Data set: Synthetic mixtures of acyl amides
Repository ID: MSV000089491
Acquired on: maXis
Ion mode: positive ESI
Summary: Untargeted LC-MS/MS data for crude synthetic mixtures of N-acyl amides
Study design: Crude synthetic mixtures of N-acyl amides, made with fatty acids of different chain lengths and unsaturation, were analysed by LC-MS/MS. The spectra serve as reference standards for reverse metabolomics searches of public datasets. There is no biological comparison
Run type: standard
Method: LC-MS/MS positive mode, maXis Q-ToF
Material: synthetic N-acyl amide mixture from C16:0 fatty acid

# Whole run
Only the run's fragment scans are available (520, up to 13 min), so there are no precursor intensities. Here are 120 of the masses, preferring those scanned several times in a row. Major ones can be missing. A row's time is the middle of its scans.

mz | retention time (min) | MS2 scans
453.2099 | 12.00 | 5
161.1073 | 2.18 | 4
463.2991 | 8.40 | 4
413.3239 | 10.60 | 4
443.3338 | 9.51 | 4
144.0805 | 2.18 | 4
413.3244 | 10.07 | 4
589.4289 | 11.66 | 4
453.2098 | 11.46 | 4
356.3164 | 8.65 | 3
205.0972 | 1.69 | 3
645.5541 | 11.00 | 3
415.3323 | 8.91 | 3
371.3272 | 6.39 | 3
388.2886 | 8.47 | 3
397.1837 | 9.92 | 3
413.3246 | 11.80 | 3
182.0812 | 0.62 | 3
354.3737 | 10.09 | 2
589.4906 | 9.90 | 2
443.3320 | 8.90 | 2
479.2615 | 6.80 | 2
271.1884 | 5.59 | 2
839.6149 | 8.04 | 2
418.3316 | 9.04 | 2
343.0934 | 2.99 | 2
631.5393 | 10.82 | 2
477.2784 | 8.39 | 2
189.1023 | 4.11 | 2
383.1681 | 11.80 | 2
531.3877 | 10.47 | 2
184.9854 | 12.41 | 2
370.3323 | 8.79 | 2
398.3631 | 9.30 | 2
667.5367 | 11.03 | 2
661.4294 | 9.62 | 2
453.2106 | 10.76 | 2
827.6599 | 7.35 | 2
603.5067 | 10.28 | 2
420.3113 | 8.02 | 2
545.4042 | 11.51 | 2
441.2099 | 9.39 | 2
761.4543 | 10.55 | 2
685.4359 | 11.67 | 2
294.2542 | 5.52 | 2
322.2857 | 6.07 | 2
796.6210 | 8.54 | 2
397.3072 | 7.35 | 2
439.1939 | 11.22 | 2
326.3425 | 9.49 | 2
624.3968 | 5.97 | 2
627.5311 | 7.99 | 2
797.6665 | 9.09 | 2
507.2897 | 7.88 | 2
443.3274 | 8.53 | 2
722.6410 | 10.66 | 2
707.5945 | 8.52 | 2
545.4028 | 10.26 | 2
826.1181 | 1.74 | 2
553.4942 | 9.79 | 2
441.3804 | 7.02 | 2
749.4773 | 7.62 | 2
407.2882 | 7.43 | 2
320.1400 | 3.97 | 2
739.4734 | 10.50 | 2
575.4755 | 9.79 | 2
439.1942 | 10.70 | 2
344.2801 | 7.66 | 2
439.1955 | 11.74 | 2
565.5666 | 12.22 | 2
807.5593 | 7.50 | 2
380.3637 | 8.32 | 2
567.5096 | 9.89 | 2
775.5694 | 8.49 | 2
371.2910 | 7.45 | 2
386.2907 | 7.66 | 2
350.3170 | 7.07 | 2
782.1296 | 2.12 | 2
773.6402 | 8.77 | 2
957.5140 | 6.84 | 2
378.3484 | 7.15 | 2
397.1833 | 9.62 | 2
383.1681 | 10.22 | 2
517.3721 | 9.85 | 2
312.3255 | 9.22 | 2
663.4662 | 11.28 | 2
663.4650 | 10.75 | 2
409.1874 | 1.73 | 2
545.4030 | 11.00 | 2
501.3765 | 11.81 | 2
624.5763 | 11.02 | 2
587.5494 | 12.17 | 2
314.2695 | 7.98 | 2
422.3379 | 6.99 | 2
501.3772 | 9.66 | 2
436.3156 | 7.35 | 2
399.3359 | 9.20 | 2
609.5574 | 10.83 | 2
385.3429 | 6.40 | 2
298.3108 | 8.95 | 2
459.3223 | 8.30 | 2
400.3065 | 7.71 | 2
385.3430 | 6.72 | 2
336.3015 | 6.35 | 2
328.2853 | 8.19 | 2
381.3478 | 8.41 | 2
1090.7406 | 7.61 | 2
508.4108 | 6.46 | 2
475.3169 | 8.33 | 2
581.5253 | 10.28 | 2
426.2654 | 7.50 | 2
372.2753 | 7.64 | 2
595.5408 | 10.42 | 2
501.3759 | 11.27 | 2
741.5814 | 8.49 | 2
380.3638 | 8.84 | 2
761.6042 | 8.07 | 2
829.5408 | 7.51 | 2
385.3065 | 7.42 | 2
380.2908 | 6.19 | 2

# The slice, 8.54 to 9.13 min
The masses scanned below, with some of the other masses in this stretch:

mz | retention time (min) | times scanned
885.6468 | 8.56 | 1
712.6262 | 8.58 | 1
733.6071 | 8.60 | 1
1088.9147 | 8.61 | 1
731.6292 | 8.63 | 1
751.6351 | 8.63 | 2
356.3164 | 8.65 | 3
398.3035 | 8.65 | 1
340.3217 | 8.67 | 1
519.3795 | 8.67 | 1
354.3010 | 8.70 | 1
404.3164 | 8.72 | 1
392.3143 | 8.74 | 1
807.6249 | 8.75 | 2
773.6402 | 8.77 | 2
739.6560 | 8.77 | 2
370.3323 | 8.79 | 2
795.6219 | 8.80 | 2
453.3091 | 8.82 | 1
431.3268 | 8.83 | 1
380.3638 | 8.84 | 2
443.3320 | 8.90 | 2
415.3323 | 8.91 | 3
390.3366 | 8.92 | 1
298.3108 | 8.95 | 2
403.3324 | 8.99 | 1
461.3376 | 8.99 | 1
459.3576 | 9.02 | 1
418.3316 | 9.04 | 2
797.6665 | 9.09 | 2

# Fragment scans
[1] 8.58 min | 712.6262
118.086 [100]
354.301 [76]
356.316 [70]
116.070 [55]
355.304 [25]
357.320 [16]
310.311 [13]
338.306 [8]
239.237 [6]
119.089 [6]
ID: Ranked ion formulas (unconfirmed): C46H82NO4+ 0.58. Assuming C46H82NO4+: assigned product ions: 356.316 C21H42NO3+, 354.301 C21H40NO3+, 338.306 C21H40NO2+, 239.237 C16H31O+. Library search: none.

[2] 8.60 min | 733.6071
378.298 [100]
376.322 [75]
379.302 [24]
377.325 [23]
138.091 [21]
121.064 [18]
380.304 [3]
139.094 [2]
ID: Tentatively N-Palmitoyl valine, CCCCCCCCCCCCCCCC(=O)NC(C(=O)O)C(C)C or a related isomer (C21H41NO3, [2M+Na]+). Class: Carboxylic acids and derivatives. Another ion of the same compound would help confirm this.
Fragment ions: 376.322 C24H42NO2+ | 138.091 C8H12NO+ | 121.064 C8H9O+

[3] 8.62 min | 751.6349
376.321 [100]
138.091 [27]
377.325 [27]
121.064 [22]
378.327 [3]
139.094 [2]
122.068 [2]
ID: The ion at 376.321 would be the monomer if this is a proton-bound dimer. By mass alone: 138.091 C8H12NO+, 121.064 C8H9O+. Ranked ion formulas (unconfirmed): C41H88N2O7P+ 0.23. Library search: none.

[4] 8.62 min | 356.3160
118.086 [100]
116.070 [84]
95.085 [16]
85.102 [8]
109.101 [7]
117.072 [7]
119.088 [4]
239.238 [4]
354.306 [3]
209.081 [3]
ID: Appears at about the same time as scan 2, and together they fit one molecule, C21H41NO3, as [2M+Na]+ there and [M+H]+ here. Without that clue: C21H41NO3, [M+H]+, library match (level 2). SMILES CCCCCCCCCCCCCCCC(=O)NC(C(=O)O)C(C)C Chain, branch and double-bond positions are not determined.
Fragment ions: 118.086 C5H12NO2+ | 116.070 C5H10NO2+ | 109.101 C8H13+ | 95.085 C7H11+ | 85.102 C6H13+

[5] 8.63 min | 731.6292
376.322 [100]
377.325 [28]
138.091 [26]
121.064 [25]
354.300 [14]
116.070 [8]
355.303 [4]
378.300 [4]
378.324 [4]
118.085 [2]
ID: By mass alone: 138.091 C8H12NO+, 121.064 C8H9O+, 116.070 C5H10NO2+. No confident formula. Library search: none.

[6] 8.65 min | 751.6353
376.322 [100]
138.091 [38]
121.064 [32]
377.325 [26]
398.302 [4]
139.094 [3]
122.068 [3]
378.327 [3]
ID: The ion at 376.322 would be the monomer if this is a proton-bound dimer. By mass alone: 138.091 C8H12NO+, 121.064 C8H9O+. Ranked ion formulas (unconfirmed): C41H88N2O7P+ 0.15. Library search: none.

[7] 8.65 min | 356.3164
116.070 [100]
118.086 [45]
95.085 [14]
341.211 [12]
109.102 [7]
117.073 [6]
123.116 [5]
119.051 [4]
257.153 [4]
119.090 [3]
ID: Elutes with scan 2, and the two masses fit one molecule, C21H41NO3, as [2M+Na]+ there and [M+H]+ here. Without that clue: Ranked ion formulas (unconfirmed): C21H42NO3+ 0.73. The first would be C21H41NO3 as [M+H]+. Assuming C21H42NO3+: fragments: 123.116 C9H15+, 118.086 C5H12NO2+, 116.070 C5H10NO2+, 109.102 C8H13+, 95.085 C7H11+. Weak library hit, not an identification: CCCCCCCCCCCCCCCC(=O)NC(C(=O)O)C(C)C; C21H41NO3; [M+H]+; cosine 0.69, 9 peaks.

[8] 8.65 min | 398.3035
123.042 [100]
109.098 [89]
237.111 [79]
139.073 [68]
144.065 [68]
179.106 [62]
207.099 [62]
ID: Tentative composition C24H41NNaO2+. Another ion of the same compound would help confirm this.
Fragment ions: 179.106 C11H15O2+ | 139.073 C6H12NaO2+ | 123.042 C5H8NaO2+

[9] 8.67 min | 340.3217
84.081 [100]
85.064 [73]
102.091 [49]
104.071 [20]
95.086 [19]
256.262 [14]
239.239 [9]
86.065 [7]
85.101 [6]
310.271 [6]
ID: Tentatively N-(4-oxopentyl)hexadecanamide, CCCCCCCCCCCCCCCC(=O)NCCCC(C)=O or a related isomer (C21H41NO2, [M+H]+). Class: Carboxylic acids and derivatives.
Fragment ions: 104.071 C4H10NO2+ | 102.091 C5H12NO+ | 95.086 C7H11+ | 85.101 C6H13+ | 85.064 C5H9O+ | 84.081 C5H10N+
Possible structures for C21H41NO2 [M+H]+ (probability): N-(4-oxopentyl)hexadecanamide, CCCCCCCCCCCCCCCC(=O)NCCCC(C)=O: 0.39 | N-(4-hydroxypent-4-enyl)hexadecanamide, C=C(O)CCCNC(=O)CCCCCCCCCCCCCCC: 0.24 | something else: 0.37

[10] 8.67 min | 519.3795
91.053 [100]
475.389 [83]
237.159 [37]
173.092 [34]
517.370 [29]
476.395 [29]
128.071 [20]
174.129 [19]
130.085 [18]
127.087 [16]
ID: Tentative composition C30H51N2O5+.
Fragment ions: 475.389 C29H51N2O3+ (CO2 lost) | 237.159 C13H21N2O2+ | 173.092 C7H13N2O3+ | 128.071 C6H10NO2+ | 127.087 C6H11N2O+ | 91.053 C7H7+
Possible structures for C30H50N2O5 [M+H]+ (probability): CCCCCCCCCCCCCCCC(=O)NCCCCC(NC(=O)OCc1ccccc1)C(=O)O: 0.10 | something else: 0.90

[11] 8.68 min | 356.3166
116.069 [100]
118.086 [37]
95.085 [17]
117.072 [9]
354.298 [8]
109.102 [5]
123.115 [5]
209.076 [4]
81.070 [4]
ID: Elutes with scan 2, and the two masses fit one molecule, C21H41NO3, as [2M+Na]+ there and [M+H]+ here. Without that clue: By mass alone: 118.086 C5H12NO2+, 95.085 C7H11+. No confident formula. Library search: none.

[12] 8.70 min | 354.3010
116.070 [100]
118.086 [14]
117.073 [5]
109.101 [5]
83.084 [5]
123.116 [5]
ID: Tentatively N-Palmitoyl proline, CCCCCCCCCCCCCCCC(=O)N1CCCC1C(=O)O or a related isomer (C21H39NO3, [M+H]+). Class: Carboxylic acids and derivatives.
Fragment ions: 123.116 C9H15+ | 118.086 C5H12NO2+ | 116.070 C5H10NO2+ | 109.101 C8H13+ | 83.084 C6H11+

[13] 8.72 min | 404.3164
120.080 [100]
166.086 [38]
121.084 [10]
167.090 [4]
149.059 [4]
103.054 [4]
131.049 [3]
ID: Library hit: Phe-C16:0; C25H41NO3; [M+H]+; CCCCCCCCCCCCCCCC(=O)NC(Cc1ccccc1)C(=O)O. Could also be FA 16:0 amide of phenylalanine.
Fragment ions: 166.086 C9H12NO2+ | 149.059 C9H9O2+ | 131.049 C9H7O+ | 120.080 C8H10N+ | 103.054 C8H7+

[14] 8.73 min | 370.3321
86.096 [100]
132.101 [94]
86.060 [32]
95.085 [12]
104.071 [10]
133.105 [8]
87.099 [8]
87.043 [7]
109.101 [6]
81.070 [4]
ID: The ion is C22H44NO3+. Class: Carboxylic acids and derivatives.
Fragment ions: 132.101 C6H14NO2+ | 109.101 C8H13+ | 104.071 C4H10NO2+ | 95.085 C7H11+ | 87.043 C4H7O2+ | 86.096 C5H12N+ | 86.060 C4H8NO+

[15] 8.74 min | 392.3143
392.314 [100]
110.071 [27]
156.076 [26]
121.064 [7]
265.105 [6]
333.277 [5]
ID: C22H43NNaO3+; most likely C22H43NO3 as [M+Na]+. No structure assigned. Class: Carboxylic acids and derivatives. Another ion of the same compound would help confirm this.
Fragment ions: 392.314 C22H43NNaO3+ (precursor) | 121.064 C8H9O+

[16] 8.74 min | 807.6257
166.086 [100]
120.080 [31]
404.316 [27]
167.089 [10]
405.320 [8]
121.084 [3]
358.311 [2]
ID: Appears at about the same time as scan 13, and the two masses fit one molecule, C25H41NO3, as [M+H]+ there and [2M+H]+ here. [2M+H]+ of C25H41NO3; probably Phe-C16:0, CCCCCCCCCCCCCCCC(=O)NC(Cc1ccccc1)C(=O)O or a near isomer. Class: Carboxylic acids and derivatives. Another ion of the same compound would help confirm this.
Fragment ions: 404.316 C25H42NO3+ | 166.086 C9H12NO2+ | 120.080 C8H10N+

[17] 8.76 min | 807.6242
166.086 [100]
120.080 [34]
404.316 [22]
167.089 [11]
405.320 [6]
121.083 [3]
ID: Appears at about the same time as scan 13, and together they fit one molecule, C25H41NO3, as [M+H]+ there and [2M+H]+ here. Tentatively Phe-C16:0, CCCCCCCCCCCCCCCC(=O)NC(Cc1ccccc1)C(=O)O or a related isomer (C25H41NO3, [2M+H]+). Another ion of the same compound would help confirm this.
Fragment ions: 404.316 C25H42NO3+ | 166.086 C9H12NO2+ | 120.080 C8H10N+

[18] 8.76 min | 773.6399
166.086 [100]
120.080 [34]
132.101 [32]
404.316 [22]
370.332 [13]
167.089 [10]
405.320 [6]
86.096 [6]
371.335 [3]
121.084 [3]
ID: By mass alone: 132.101 C6H14NO2+, 120.080 C8H10N+, 86.096 C5H12N+. Possible markers: 120.080 (phenylalanine immonium). No confident formula. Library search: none.

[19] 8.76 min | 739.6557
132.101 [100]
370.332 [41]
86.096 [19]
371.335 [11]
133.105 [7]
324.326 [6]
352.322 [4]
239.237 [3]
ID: Appears at about the same time as scan 15, and together they fit one molecule, C22H43NO3, as [M+Na]+ there and [2M+H]+ here. The ion is then C44H87N2O6+.
Fragment ions: 370.332 C22H44NO3+ | 352.322 C22H42NO2+ | 324.326 C21H42NO+ | 132.101 C6H14NO2+ | 86.096 C5H12N+

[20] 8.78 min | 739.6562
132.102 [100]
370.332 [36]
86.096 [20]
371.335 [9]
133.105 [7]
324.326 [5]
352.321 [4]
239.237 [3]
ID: Elutes with scan 15, and the two masses fit one molecule, C22H43NO3, as [M+Na]+ there and [2M+H]+ here. That would make the ion C44H87N2O6+.
Fragment ions: 370.332 C22H44NO3+ | 324.326 C21H42NO+ | 132.102 C6H14NO2+ | 86.096 C5H12N+

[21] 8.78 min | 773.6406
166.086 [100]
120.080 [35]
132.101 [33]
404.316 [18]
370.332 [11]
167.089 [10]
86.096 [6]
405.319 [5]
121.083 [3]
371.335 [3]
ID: By mass alone: 132.101 C6H14NO2+, 120.080 C8H10N+, 86.096 C5H12N+. Possible markers: 120.080 (phenylalanine immonium). No confident formula. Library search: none.

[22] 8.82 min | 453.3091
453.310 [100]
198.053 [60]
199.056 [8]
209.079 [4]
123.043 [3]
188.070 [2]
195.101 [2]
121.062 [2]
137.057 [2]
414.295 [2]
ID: C26H42N2NaO3+; most likely C26H42N2O3 as [M+Na]+. No structure assigned. Another ion of the same compound would help confirm this.
Fragment ions: 453.310 C26H42N2NaO3+ (precursor) | 198.053 C10H9NNaO2+

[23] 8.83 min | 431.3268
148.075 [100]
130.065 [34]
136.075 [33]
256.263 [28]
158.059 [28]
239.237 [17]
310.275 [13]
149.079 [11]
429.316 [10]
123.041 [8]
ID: Comes out with scan 22, and the two masses fit one molecule, C26H42N2O3, as [M+Na]+ there and [M+H]+ here. So this ion is probably C26H43N2O3+.
Fragment ions: 256.263 C16H34NO+ (C10H9NO2 lost) | 239.237 C16H31O+ (C10H12N2O2 lost) | 158.059 C10H8NO+ | 148.075 C9H10NO+ | 136.075 C8H10NO+ | 130.065 C9H8N+
Possible structures for C26H42N2O3 [M+H]+ (probability): CCCCCCCCCCCCCCCC(=O)NCCC(=O)c1ccccc1NC=O (in silico): 0.19 | something else: 0.81

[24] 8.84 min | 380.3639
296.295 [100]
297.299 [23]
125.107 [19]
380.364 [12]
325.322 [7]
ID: Ranked ion formulas (unconfirmed): C23H46N3O+ 0.83. The first would be C23H45N3O as [M+H]+. Assuming C23H46N3O+: fragments: 325.322 C20H41N2O+, 296.295 C19H38NO+, 125.107 C7H13N2+. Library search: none.

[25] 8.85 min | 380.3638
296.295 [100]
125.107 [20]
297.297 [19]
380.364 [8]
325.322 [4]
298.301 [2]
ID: Ranked ion formulas (unconfirmed): C23H46N3O+ 0.79. The first would be C23H45N3O as [M+H]+. Assuming C23H46N3O+: fragments: 325.322 C20H41N2O+, 296.295 C19H38NO+, 125.107 C7H13N2+. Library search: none.

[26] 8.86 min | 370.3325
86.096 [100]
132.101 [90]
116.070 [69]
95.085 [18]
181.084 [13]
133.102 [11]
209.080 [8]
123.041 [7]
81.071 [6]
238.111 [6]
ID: Appears at about the same time as scan 15, and the two masses fit one molecule, C22H43NO3, as [M+Na]+ there and [M+H]+ here. So this ion is probably C22H44NO3+.
Fragment ions: 132.101 C6H14NO2+ | 116.070 C5H10NO2+ | 95.085 C7H11+ | 86.096 C5H12N+

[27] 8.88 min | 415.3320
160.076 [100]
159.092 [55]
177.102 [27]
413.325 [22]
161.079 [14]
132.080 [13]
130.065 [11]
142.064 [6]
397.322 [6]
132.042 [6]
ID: Tentatively C16 0 N-Acyl Serotonin, CCCCCCCCCCCCCCCC(=O)NCCc1c[nH]c2ccc(O)cc12 or a related isomer (C26H42N2O2, [M+H]+). Class: Indoles and derivatives.
Fragment ions: 177.102 C10H13N2O+ | 160.076 C10H10NO+ | 159.092 C10H11N2+ | 132.080 C9H10N+ | 130.065 C9H8N+

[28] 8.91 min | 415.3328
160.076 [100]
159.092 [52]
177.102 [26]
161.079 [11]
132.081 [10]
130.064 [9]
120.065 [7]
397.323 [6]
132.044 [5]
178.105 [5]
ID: Tentatively C16 0 N-Acyl Serotonin, CCCCCCCCCCCCCCCC(=O)NCCc1c[nH]c2ccc(O)cc12 or a related isomer (C26H42N2O2, [M+H]+). Class: Indoles and derivatives.
Fragment ions: 177.102 C10H13N2O+ | 160.076 C10H10NO+ | 159.092 C10H11N2+ | 132.081 C9H10N+ | 132.044 C8H6NO+ | 130.064 C9H8N+

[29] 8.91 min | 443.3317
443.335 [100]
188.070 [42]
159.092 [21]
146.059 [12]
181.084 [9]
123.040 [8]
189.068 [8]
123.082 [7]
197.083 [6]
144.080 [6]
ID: By mass alone: 159.092 C10H11N2+. Possible markers: 159.092 (tryptophan immonium). No confident formula. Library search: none.

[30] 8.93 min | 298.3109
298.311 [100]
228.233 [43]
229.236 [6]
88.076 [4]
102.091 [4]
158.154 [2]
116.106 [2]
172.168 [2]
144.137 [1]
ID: C19H40NO+; most likely C19H39NO as [M+H]+. No structure assigned. Class: Fatty Acyls.
Fragment ions: 298.311 C19H40NO+ (precursor) | 228.233 C14H30NO+ (C5H10 lost) | 172.168 C10H22NO+ (C9H18 lost) | 158.154 C9H20NO+ (C10H20 lost) | 116.106 C6H14NO+ (C13H26 lost) | 102.091 C5H12NO+ (C14H28 lost) | 88.076 C4H10NO+
Possible structures for C19H39NO [M+H]+ (probability): amylamine-C14:0, CCCCCCCCCCCCCC(=O)NCCCCC: 0.18 | CCCCCCCCCCCCCC(=O)NCC(C)CC (in silico): 0.10 | 3-methylbutan-1-amine tetradecanoyl chloride, CCCCCCCCCCCCCC(=O)NCCC(C)C: 0.04 | something else: 0.68

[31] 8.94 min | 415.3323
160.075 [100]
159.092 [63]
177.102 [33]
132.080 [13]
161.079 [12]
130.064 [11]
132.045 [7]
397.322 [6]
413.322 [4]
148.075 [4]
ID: Tentatively C16 0 N-Acyl Serotonin, CCCCCCCCCCCCCCCC(=O)NCCc1c[nH]c2ccc(O)cc12 or a related isomer (C26H42N2O2, [M+H]+). Class: Indoles and derivatives.
Fragment ions: 177.102 C10H13N2O+ | 160.075 C10H10NO+ | 159.092 C10H11N2+ | 148.075 C9H10NO+ | 132.080 C9H10N+ | 130.064 C9H8N+

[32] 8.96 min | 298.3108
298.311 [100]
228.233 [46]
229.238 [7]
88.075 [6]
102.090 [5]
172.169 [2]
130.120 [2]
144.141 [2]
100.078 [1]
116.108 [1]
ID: C19H40NO+; most likely C19H39NO as [M+H]+. No structure assigned. Class: Fatty Acyls.
Fragment ions: 298.311 C19H40NO+ (precursor) | 228.233 C14H30NO+ (C5H10 lost) | 172.169 C10H22NO+ (C9H18 lost) | 88.075 C4H10NO+
Possible structures for C19H39NO [M+H]+ (probability): amylamine-C14:0, CCCCCCCCCCCCCC(=O)NCCCCC: 0.18 | CCCCCCCCCCCCCC(=O)NCC(C)CC (in silico): 0.10 | 3-methylbutan-1-amine tetradecanoyl chloride, CCCCCCCCCCCCCC(=O)NCCC(C)C: 0.04 | something else: 0.68

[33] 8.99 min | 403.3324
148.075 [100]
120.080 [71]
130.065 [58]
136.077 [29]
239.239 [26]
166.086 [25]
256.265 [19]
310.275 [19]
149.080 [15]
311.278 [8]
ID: C25H43N2O2+; most likely C25H42N2O2 as [M+H]+. No structure assigned.
Fragment ions: 166.086 C9H12NO2+ | 148.075 C9H10NO+ | 130.065 C9H8N+ | 120.080 C8H10N+
Possible structures for C25H42N2O2 [M+H]+ (probability): N-[(2S)-1-amino-1-oxo-3-phenylpropan-2-yl]hexadecanamide, CCCCCCCCCCCCCCCC(=O)NC(Cc1ccccc1)C(N)=O: 0.09 | CCCCCCCCCCCC(=O)NC(Cc1ccccc1)C(=O)NCCCC: 0.04 | something else: 0.87

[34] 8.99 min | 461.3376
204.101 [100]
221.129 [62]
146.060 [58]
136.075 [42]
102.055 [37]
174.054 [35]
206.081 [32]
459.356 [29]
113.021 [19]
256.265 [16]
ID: By mass alone: 136.075 C8H10NO+, 102.055 C4H8NO2+. Possible markers: 136.075 (tyrosine immonium). No confident formula. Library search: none.

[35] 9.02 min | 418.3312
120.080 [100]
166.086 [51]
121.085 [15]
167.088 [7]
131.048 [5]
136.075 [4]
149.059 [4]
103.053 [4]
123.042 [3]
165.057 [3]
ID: [M+H]+, C26H43NO3, CCCCCCCCCCCCCCCCC(=O)NC(Cc1ccccc1)C(=O)O, Phe-C17:0 [level 2] Branching and double-bond position are not determined by this spectrum.
Fragment ions: 166.086 C9H12NO2+ | 149.059 C9H9O2+ | 120.080 C8H10N+ | 103.053 C8H7+

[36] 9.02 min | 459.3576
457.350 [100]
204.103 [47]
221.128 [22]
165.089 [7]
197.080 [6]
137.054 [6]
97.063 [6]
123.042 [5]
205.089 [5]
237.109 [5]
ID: Tentative composition C28H47N2O3+. Another ion of the same compound would help confirm this.

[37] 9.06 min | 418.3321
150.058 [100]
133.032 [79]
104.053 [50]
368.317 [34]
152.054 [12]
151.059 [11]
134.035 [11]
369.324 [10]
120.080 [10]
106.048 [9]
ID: C26H44NO3+; most likely C26H43NO3 as [M+H]+. No structure assigned. Much of the strong signal is not assigned to this ion.

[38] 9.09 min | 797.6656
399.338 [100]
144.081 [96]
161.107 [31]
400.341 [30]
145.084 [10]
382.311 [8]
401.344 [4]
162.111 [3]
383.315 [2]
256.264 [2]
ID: The ion is C52H85N4O2+.

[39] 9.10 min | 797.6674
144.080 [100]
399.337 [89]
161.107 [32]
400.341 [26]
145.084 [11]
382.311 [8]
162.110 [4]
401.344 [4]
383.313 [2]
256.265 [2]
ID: The ion is C52H85N4O2+. Class: Indoles and derivatives.
Fragment ions: 399.337 C26H43N2O+ | 382.311 C26H40NO+ | 161.107 C10H13N2+ | 144.080 C10H10N+

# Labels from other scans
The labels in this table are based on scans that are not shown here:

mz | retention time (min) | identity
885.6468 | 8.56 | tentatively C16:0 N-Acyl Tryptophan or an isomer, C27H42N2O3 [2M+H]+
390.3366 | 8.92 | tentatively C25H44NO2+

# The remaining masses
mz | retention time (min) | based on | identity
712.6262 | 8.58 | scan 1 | unassigned
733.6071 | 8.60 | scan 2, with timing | tentatively N-Palmitoyl valine or an isomer, C21H41NO3 [2M+Na]+, though it may just be [2M+Na]+ of the molecule that gives 356.3164 (putatively CCCCCCCCCCCCCCCC(=O)NC(C(=O)O)C(C)C or an isomer)
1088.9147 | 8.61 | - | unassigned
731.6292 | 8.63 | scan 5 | unassigned
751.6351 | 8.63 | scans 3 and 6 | unassigned
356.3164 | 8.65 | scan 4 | putatively CCCCCCCCCCCCCCCC(=O)NC(C(=O)O)C(C)C or an isomer, C21H41NO3 [M+H]+
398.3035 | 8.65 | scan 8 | tentatively C24H41NNaO2+
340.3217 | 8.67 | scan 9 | tentatively N-(4-oxopentyl)hexadecanamide or an isomer, C21H41NO2 [M+H]+
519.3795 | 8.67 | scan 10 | tentatively C30H51N2O5+
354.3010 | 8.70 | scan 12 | tentatively N-Palmitoyl proline or an isomer, C21H39NO3 [M+H]+
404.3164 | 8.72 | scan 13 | putatively Phe-C16:0 or an isomer, C25H41NO3 [M+H]+
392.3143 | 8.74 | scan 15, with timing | probably [M+Na]+ of the molecule that gives 370.3323 (C22H43NO3)
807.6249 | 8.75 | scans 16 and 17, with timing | probably [2M+H]+ of the molecule that gives 404.3164 (putatively Phe-C16:0 or an isomer)
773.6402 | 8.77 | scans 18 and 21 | unassigned
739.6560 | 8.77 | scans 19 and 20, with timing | probably [2M+H]+ of the molecule that gives 370.3323 (C22H43NO3)
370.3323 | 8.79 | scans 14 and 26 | probably C22H43NO3 [M+H]+
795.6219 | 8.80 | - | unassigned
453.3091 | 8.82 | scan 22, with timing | probably [M+Na]+ of the molecule that gives 431.3268 (C26H42N2O3)
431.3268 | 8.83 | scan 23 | probably C26H42N2O3 [M+H]+
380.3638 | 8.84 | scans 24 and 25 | unassigned
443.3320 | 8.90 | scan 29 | unassigned
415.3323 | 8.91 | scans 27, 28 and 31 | tentatively C16 0 N-Acyl Serotonin or an isomer, C26H42N2O2 [M+H]+
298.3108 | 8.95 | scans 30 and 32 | probably C19H39NO [M+H]+
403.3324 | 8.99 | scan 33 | probably C25H42N2O2 [M+H]+
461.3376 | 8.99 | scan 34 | unassigned
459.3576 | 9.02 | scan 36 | tentatively C28H47N2O3+
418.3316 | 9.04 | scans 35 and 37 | putatively Phe-C17:0 or an isomer, C26H43NO3 [M+H]+
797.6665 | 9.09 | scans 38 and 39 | probably C52H85N4O2+

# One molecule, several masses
- At 8.72 min, 2 masses probably come from one molecule, putatively Phe-C16:0 or an isomer (C25H41NO3): 404.3164 [M+H]+ and 807.6249 [2M+H]+.
- At 8.79 min, 3 masses probably come from one molecule, C22H43NO3: 370.3323 [M+H]+, 392.3143 [M+Na]+ and 739.6560 [2M+H]+.
- At 8.83 min, 2 masses probably come from one molecule, C26H42N2O3: 431.3268 [M+H]+ and 453.3091 [M+Na]+.